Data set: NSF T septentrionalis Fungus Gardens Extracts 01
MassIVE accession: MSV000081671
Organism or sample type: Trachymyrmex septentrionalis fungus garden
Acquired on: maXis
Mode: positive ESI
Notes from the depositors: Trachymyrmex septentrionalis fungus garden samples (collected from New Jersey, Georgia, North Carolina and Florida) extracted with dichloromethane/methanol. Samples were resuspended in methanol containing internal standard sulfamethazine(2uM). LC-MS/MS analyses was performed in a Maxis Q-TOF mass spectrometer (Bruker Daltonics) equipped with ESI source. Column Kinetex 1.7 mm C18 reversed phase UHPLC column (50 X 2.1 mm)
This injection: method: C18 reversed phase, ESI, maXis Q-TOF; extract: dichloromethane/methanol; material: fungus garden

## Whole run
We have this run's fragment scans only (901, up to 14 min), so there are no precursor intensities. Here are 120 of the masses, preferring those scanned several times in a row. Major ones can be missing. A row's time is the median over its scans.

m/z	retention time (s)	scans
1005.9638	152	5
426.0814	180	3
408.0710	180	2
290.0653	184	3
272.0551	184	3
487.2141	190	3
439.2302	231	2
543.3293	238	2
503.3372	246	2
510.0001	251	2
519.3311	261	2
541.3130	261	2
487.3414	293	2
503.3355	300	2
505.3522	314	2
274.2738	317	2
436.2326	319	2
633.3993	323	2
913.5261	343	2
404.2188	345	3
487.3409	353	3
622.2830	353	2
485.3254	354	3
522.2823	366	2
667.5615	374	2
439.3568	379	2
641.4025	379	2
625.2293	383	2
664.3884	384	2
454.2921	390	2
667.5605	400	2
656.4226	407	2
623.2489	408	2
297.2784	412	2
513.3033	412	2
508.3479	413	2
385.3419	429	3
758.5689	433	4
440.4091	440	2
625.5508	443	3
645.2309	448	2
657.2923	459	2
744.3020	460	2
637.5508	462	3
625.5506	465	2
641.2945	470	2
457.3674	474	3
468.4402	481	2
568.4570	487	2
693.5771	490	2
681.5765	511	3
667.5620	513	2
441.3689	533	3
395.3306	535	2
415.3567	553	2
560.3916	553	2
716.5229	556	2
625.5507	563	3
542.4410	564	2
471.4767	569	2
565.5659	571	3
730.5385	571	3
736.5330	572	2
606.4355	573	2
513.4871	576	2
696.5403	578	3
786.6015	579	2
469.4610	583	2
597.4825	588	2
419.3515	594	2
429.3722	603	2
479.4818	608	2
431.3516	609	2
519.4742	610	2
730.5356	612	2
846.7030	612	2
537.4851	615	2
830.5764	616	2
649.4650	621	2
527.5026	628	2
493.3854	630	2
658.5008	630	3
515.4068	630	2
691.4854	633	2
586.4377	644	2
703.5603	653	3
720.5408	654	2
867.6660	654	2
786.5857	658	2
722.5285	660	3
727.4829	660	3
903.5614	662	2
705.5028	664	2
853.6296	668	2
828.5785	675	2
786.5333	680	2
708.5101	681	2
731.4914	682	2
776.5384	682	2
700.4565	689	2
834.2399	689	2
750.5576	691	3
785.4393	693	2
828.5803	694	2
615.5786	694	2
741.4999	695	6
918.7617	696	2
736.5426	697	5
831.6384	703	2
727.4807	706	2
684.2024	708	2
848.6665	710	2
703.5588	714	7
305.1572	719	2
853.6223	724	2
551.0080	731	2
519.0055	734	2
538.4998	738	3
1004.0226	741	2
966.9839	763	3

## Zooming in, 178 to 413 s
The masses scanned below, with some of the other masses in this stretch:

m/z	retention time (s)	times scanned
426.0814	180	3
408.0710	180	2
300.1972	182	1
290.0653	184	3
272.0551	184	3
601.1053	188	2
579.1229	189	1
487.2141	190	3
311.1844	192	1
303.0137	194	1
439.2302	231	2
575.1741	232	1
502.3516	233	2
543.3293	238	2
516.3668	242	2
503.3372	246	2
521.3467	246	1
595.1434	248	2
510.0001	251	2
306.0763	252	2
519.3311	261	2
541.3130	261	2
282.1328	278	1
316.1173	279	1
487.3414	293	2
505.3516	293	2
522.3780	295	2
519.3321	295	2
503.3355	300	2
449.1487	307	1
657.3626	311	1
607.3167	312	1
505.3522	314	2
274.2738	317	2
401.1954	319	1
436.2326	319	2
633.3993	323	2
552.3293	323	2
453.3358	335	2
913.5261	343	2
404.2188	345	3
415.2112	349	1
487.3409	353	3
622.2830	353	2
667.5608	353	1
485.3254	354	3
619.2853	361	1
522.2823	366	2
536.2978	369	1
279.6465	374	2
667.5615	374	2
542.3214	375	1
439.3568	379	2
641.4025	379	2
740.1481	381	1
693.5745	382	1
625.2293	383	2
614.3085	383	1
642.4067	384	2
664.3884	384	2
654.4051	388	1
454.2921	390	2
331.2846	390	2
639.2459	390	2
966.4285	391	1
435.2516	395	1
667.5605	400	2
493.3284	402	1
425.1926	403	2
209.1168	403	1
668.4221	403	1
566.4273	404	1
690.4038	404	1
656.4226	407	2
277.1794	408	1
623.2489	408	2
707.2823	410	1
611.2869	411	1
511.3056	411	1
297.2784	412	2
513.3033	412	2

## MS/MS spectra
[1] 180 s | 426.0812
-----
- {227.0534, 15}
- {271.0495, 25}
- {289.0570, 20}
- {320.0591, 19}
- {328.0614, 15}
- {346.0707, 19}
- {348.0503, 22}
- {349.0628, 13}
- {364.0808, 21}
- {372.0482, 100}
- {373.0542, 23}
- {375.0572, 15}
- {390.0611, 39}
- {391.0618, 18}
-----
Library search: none. No confident formula. Losses from the precursor: 2 H2O to 390.0611, 3 H2O to 372.0482.

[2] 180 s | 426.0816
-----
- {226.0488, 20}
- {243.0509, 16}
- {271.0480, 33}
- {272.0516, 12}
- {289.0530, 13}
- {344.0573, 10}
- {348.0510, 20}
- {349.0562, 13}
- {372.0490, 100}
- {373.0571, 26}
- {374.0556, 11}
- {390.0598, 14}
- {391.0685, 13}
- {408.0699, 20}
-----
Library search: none. No confident formula. Losses from the precursor: H2O to 408.0699, 2 H2O to 390.0598, 3 H2O to 372.0490.

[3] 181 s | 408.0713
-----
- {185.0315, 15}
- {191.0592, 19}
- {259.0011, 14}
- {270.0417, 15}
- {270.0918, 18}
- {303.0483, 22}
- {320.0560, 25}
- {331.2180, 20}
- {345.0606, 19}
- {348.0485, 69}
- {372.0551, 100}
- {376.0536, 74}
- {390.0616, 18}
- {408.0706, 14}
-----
Tentative composition C21H14NO8+.

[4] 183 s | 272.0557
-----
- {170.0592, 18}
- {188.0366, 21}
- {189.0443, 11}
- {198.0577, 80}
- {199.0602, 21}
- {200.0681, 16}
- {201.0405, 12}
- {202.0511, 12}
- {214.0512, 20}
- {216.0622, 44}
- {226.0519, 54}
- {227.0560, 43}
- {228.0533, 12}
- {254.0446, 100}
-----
Tentative composition C14H10NO5+.

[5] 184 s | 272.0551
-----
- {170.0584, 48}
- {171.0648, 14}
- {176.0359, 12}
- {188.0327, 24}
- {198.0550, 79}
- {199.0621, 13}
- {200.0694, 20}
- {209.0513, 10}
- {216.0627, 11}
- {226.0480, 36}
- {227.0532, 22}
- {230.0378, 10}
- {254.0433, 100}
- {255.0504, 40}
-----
The ion is C14H10NO5+. A better scan would help confirm this.

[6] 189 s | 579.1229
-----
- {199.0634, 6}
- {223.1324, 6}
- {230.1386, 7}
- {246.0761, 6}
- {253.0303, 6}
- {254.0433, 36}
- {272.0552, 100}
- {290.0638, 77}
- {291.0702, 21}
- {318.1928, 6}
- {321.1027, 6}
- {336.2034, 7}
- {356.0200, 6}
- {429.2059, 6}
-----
Tentative composition C28H23N2O12+. Another ion of the same compound would help confirm this.
Fragment ions: 246.0761 C13H12NO4+; 253.0303 C6H9N2O9+; 254.0433 C14H8NO4+; 272.0552 C14H10NO5+; 290.0638 C11H14O9+•; 321.1027 C22H13N2O+

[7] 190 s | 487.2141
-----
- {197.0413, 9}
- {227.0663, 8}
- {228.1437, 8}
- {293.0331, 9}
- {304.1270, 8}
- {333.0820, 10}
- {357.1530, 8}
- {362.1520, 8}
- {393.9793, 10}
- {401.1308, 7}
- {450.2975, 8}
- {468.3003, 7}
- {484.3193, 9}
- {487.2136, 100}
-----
Tentative composition C21H36NaO11+. A better scan would help confirm this.

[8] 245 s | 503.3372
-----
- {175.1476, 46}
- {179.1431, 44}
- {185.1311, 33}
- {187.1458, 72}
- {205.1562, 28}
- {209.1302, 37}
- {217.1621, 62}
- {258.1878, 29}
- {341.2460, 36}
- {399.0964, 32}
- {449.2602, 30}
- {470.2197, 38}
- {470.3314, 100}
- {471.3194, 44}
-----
Tentative composition C30H47O6+.

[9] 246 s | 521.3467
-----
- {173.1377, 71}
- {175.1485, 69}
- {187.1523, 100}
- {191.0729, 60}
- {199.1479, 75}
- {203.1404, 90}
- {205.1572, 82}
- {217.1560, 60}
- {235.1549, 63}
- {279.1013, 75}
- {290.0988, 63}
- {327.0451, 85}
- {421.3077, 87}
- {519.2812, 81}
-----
The ion is C30H49O7+. Much of the strong signal is not assigned to this ion.

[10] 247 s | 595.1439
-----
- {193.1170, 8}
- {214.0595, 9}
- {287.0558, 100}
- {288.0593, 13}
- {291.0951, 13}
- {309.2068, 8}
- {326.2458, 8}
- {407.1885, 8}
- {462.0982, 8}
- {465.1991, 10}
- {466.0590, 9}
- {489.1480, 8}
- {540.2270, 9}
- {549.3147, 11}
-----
The ion is C30H27O13+. A better scan would help confirm this.
Fragment ions: 287.0558 C15H11O6+

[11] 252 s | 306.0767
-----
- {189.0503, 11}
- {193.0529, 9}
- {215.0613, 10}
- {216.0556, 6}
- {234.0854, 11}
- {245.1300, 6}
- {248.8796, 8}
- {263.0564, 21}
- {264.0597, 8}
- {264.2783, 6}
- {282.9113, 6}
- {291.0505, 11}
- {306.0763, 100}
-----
The ion is C18H12NO4+. A better scan would help confirm this.

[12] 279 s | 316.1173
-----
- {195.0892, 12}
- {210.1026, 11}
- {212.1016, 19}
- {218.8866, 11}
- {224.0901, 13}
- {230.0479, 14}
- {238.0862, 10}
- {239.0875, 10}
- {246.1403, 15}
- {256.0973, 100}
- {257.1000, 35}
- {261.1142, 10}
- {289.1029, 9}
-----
Tentative composition C17H18NO5+.

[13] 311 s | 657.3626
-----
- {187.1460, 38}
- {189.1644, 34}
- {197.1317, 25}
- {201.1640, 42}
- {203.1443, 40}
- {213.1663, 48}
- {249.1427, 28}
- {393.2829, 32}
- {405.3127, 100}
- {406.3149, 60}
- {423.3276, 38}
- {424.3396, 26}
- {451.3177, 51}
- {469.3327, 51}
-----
C37H53O10+; most likely C37H52O10 as [M+H]+. No structure assigned.

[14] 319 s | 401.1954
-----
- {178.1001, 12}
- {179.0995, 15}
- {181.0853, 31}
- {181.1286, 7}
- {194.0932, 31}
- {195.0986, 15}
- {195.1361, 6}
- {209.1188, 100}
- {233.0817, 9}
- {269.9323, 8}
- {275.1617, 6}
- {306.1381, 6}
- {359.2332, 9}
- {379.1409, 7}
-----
C23H29O6+; most likely C23H28O6 as [M+H]+. No structure assigned.

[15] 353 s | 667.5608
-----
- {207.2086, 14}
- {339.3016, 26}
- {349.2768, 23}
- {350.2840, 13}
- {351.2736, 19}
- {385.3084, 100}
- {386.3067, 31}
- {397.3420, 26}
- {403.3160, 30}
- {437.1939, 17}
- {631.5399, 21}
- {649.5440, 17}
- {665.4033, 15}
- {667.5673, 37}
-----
Tentative composition C39H75N2O6+. A better scan would help confirm this.

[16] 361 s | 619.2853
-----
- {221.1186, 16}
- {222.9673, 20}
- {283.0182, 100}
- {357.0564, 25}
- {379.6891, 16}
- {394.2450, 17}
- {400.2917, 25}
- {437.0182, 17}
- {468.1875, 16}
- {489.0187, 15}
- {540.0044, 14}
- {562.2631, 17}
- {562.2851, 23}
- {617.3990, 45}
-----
Tentative composition C27H49NaO12P+. A better scan would help confirm this.

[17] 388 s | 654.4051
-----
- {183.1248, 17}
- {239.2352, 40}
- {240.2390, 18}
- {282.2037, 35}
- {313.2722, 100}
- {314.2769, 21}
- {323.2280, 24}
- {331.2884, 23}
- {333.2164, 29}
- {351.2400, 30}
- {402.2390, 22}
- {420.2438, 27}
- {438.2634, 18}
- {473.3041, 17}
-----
C32H56N5O9+; most likely C32H55N5O9 as [M+H]+. No structure assigned. Class: Peptidomimetics. A better scan would help confirm this.
Possible structures for C32H55N5O9 [M+H]+ (probability): Stephensiolide E, CCCCCCC=CCCCC(=O)NC1C(=O)NC(CO)C(=O)NC(CO)C(=O)NC(C(C)C)C(=O)NC(C(C)C)C(=O)OC1C, p=0.27; other, p=0.73
Fragment ions: 183.1248 C8H15N4O+; 282.2037 C14H26N4O2+•; 323.2280 C13H31N4O5+; 333.2164 C19H29N2O3+; 402.2390 C22H32N3O4+; 420.2438 C17H34N5O7+

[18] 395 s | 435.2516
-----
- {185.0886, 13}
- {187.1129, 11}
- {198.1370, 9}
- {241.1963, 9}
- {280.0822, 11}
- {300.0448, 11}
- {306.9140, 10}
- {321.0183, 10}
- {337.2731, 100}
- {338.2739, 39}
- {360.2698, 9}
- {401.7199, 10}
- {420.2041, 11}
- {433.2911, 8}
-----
Tentative composition C21H40O7P+. A better scan would help confirm this.

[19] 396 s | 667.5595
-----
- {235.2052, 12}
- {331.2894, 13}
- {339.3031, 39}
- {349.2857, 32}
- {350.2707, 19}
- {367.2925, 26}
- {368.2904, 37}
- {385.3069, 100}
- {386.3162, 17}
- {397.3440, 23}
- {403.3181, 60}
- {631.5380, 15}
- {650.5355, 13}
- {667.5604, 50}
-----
Tentative composition C39H75N2O6+. A better scan would help confirm this.
Fragment ions: 235.2052 C16H27O+; 339.3031 C25H39+; 349.2857 C21H37N2O2+; 350.2707 C24H34N2+•; 385.3069 C21H41N2O4+; 397.3440 C23H45N2O3+; 403.3181 C21H43N2O5+; 631.5380 C39H71N2O4+ (2 H2O lost); 650.5355 C39H72NO6+ (NH3 lost); 667.5604 C39H75N2O6+ (precursor)

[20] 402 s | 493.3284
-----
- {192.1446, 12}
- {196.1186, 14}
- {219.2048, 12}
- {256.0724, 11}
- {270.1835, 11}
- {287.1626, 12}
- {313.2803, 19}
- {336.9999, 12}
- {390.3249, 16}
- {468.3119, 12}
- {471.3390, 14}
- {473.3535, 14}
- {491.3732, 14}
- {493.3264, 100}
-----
Tentative composition C30H46NaO4+. A better scan would help confirm this.

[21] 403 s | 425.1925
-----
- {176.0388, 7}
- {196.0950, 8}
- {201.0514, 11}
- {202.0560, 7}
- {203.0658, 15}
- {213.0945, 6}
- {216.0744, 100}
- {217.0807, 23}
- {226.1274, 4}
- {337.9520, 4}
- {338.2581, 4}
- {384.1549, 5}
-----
Tentative composition C23H30NaO6+. A better scan would help confirm this.

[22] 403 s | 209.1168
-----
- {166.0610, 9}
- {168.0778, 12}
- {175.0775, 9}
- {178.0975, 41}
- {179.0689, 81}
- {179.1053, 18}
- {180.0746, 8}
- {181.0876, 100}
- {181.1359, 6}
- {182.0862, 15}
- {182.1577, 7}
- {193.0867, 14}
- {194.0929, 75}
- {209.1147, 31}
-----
Tentative composition C12H17O3+. This spectrum alone may not be enough to confirm it.

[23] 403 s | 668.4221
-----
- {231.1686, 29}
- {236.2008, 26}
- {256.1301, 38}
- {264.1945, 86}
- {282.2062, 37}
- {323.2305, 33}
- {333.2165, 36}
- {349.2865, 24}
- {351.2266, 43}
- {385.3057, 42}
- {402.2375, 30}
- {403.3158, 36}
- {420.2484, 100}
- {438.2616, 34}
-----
[M+H]+ of C33H57N5O9; a weak lead is Stephensiolide F, CCCCCCC=CCCCC(=O)NC1C(=O)NC(CO)C(=O)NC(CO)C(=O)NC(C(C)C)C(=O)NC(C(C)CC)C(=O)OC1C or something close to it. Class: Peptidomimetics.
Possible structures for C33H57N5O9 [M+H]+ (probability): Stephensiolide F, CCCCCCC=CCCCC(=O)NC1C(=O)NC(CO)C(=O)NC(CO)C(=O)NC(C(C)C)C(=O)NC(C(C)CC)C(=O)OC1C, p=0.27; other, p=0.73
Fragment ions: 236.2008 C15H26NO+; 282.2062 C16H28NO3+; 333.2165 C19H29N2O3+; 351.2266 C19H31N2O4+; 385.3057 C21H41N2O4+; 402.2375 C22H32N3O4+; 403.3158 C21H43N2O5+; 420.2484 C22H34N3O5+; 438.2616 C24H38O7+•

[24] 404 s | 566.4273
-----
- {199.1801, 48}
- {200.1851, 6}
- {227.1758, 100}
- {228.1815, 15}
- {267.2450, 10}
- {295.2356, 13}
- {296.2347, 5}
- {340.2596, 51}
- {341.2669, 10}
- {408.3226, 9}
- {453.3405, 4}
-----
C30H56N5O5+; most likely C30H55N5O5 as [M+H]+. No structure assigned. Class: Carboxylic acids and derivatives.
Possible structures for C30H55N5O5 [M+H]+ (probability): CC(C)CC1NC(=O)C(CC(C)C)NC(=O)C(CC(C)C)NC(=O)C(CC(C)C)NC(=O)C(CC(C)C)NC1=O, p=0.19; Viscumamide, CCC(C)C1NC(=O)C(CC(C)C)NC(=O)C(C(C)CC)NC(=O)C(CC(C)C)NC(=O)C(CC(C)C)NC1=O, p=0.13; Clavatustide C, CCC(C)C1NC(=O)C(CC(C)C)NC(=O)C(CC(C)C)NC(=O)C(CC(C)C)NC(=O)C(C(C)CC)NC1=O, p=0.07; Cyclo-(L-Ile-Leu-Leu-Leu-Leu), CCC(C)C1NC(=O)C(CC(C)C)NC(=O)C(CC(C)C)NC(=O)C(CC(C)C)NC(=O)C(CC(C)C)NC1=O, p=0.07; other, p=0.54
Fragment ions: 199.1801 C11H23N2O+; 227.1758 C12H23N2O2+; 295.2356 C15H29N5O+•; 340.2596 C18H34N3O3+; 408.3226 C23H42N3O3+

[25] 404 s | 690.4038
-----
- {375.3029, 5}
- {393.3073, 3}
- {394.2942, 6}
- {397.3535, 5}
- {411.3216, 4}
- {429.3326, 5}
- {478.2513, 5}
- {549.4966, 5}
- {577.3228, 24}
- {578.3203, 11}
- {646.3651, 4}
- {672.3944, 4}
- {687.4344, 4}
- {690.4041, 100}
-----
Comes out with scan 23, and the two masses fit one molecule, C33H57N5O9, as [M+H]+ there and [M+Na]+ here. That would make the ion C33H57N5NaO9+.
Possible structures for C33H57N5O9 [M+Na]+ (probability): Stephensiolide F, CCCCCCC=CCCCC(=O)NC1C(=O)NC(CO)C(=O)NC(CO)C(=O)NC(C(C)C)C(=O)NC(C(C)CC)C(=O)OC1C, p=0.15; other, p=0.85
Fragment ions: 646.3651 C32H53N3NaO9+ (CH4N2 lost); 672.3944 C33H55N5NaO8+ (H2O lost); 690.4041 C33H57N5NaO9+ (precursor)

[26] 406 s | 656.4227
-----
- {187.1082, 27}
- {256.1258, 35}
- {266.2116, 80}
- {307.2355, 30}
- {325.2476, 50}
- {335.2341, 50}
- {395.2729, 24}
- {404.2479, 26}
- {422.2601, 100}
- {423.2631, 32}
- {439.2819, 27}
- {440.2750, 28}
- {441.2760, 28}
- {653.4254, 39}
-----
Tentative composition C32H58N5O9+.
Possible structures for C32H57N5O9 [M+H]+ (probability): Stephensiolide G, CCCCCCCCCCCC(=O)NC1C(=O)NC(CO)C(=O)NC(CO)C(=O)NC(C(C)C)C(=O)NC(C(C)C)C(=O)OC1C, p=0.23; other, p=0.77
Fragment ions: 187.1082 C8H15N2O3+; 256.1258 C6H18N5O6+; 266.2116 C16H28NO2+; 325.2476 C18H33N2O3+; 335.2341 C19H31N2O3+; 422.2601 C17H36N5O7+; 439.2819 C23H39N2O6+; 440.2750 C22H38N3O6+

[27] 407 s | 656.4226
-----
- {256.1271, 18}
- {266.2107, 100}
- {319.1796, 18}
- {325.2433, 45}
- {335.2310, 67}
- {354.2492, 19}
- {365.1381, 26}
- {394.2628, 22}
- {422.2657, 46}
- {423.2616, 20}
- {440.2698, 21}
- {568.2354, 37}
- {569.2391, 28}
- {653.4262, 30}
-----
Tentative composition C32H58N5O9+.
Possible structures for C32H57N5O9 [M+H]+ (probability): Stephensiolide G, CCCCCCCCCCCC(=O)NC1C(=O)NC(CO)C(=O)NC(CO)C(=O)NC(C(C)C)C(=O)NC(C(C)C)C(=O)OC1C, p=0.37; other, p=0.63
Fragment ions: 266.2107 C16H28NO2+; 319.1796 C21H23N2O+; 325.2433 C13H33N4O5+; 422.2657 C22H36N3O5+; 440.2698 C17H38N5O8+

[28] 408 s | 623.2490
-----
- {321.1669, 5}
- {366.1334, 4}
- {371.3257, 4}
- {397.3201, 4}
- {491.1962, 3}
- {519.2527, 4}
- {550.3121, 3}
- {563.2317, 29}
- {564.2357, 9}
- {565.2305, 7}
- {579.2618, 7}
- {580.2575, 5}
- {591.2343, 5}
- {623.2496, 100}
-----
The ion is C35H35N4O7+. A better scan would help confirm this.

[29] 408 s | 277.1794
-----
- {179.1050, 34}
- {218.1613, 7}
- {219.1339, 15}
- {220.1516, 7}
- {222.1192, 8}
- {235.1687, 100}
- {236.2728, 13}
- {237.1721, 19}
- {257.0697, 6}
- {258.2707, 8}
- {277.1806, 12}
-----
C17H25O3+; most likely C17H24O3 as [M+H]+. No structure assigned. A better scan would help confirm this.
Possible structures for C17H24O3 [M+H]+ (probability): (2,6-ditert-butyl-4-formylphenyl) acetate, CC(=O)Oc1c(C(C)(C)C)cc(C=O)cc1C(C)(C)C, p=0.08; CC(=O)Oc1c(C)cc2c(c1O)C(C)CCC2C(C)C, p=0.03; (2,4-ditert-butyl-6-formylphenyl) acetate, CC(=O)Oc1c(C=O)cc(C(C)(C)C)cc1C(C)(C)C, p=0.03; other, p=0.86
Fragment ions: 235.1687 C15H23O2+ (C2H2O lost); 277.1806 C17H25O3+ (precursor)

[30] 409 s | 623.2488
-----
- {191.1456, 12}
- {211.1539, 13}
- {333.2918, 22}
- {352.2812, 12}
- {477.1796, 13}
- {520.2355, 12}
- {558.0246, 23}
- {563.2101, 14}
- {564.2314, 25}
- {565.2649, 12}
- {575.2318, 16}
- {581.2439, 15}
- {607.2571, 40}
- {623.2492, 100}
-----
The ion is C35H35N4O7+. A better scan would help confirm this.

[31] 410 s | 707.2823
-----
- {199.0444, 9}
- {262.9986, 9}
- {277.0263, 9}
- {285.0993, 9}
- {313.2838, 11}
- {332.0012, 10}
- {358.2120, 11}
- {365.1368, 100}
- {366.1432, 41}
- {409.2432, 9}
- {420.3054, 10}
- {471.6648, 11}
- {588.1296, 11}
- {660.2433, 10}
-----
Tentative composition C40H44NaO10+.
Fragment ions: 199.0444 C5H11O8+; 366.1432 C20H23NaO5+•

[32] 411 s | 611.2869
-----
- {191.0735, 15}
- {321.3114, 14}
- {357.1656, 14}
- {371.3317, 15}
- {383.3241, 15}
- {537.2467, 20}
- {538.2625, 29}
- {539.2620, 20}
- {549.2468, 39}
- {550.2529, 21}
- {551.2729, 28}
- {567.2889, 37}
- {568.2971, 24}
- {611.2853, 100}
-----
Tentative composition C35H39N4O6+. A better scan would help confirm this.

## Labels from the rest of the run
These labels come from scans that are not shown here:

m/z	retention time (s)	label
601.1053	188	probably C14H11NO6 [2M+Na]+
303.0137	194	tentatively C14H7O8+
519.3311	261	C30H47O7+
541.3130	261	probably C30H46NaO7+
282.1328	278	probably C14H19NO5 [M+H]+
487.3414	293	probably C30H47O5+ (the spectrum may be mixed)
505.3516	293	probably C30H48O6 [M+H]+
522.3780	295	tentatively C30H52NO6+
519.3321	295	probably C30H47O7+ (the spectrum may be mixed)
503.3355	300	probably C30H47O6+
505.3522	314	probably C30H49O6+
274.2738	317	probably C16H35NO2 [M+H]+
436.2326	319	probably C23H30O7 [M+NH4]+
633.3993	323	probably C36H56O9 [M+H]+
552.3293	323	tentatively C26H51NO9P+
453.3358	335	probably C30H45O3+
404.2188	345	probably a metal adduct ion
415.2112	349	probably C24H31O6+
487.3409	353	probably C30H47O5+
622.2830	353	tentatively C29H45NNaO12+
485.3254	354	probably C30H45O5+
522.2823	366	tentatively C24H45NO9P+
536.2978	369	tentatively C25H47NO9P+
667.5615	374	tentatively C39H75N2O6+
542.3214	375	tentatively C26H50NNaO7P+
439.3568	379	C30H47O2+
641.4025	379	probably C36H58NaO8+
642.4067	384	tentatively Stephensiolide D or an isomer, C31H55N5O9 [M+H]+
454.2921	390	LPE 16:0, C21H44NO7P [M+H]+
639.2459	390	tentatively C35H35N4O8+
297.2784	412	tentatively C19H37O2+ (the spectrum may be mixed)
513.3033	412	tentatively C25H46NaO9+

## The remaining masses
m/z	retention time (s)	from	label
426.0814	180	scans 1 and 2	unknown
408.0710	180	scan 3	tentatively C21H14NO8+
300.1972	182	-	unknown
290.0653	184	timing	probably [M+H]+ of the molecule that gives 601.1053 (C14H11NO6)
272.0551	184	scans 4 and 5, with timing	probably [M+H-H2O]+ of the molecule that gives 601.1053 (C14H11NO6)
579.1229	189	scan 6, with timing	probably [2M+H]+ of the molecule that gives 601.1053 (C14H11NO6)
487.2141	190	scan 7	tentatively C21H36NaO11+
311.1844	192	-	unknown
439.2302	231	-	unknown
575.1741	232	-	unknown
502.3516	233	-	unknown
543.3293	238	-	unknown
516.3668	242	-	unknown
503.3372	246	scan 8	tentatively C30H47O6+
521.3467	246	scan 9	probably C30H49O7+ (the spectrum may be mixed)
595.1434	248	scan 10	probably C30H27O13+
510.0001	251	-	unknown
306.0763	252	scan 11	probably C18H12NO4+
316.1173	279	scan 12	tentatively C17H18NO5+
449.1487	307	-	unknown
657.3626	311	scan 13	probably C37H52O10 [M+H]+
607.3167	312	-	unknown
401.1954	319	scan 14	probably C23H28O6 [M+H]+
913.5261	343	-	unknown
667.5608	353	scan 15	tentatively C39H75N2O6+
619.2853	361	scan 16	tentatively C27H49NaO12P+
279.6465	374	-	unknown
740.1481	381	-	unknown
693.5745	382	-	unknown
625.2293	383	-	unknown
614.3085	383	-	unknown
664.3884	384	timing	probably [M+Na]+ of the molecule that gives 642.4067 (tentatively Stephensiolide D or an isomer)
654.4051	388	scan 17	probably C32H55N5O9 [M+H]+
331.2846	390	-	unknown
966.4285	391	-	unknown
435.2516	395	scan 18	tentatively C21H40O7P+
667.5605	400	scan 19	tentatively C39H75N2O6+
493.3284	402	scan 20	tentatively C30H46NaO4+
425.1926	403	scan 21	tentatively C23H30NaO6+
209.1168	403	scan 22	tentatively C12H17O3+
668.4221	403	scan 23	tentatively Stephensiolide F or an isomer, C33H57N5O9 [M+H]+
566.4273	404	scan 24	probably C30H55N5O5 [M+H]+
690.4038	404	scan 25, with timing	probably [M+Na]+ of the molecule that gives 668.4221 (tentatively Stephensiolide F or an isomer)
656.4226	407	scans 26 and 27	tentatively C32H58N5O9+
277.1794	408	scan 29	probably C17H24O3 [M+H]+
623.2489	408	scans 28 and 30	probably C35H35N4O7+
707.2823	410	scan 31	tentatively C40H44NaO10+
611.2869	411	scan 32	tentatively C35H39N4O6+
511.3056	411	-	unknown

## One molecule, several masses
- At 188 s, 4 masses probably come from one molecule, C14H11NO6: 601.1053 [2M+Na]+, 290.0653 [M+H]+, 272.0551 [M+H-H2O]+ and 579.1229 [2M+H]+.
- At 384 s, 2 masses probably come from one molecule, tentatively Stephensiolide D or an isomer (C31H55N5O9): 642.4067 [M+H]+ and 664.3884 [M+Na]+.
- At 403 s, 2 masses probably come from one molecule, tentatively Stephensiolide F or an isomer (C33H57N5O9): 668.4221 [M+H]+ and 690.4038 [M+Na]+.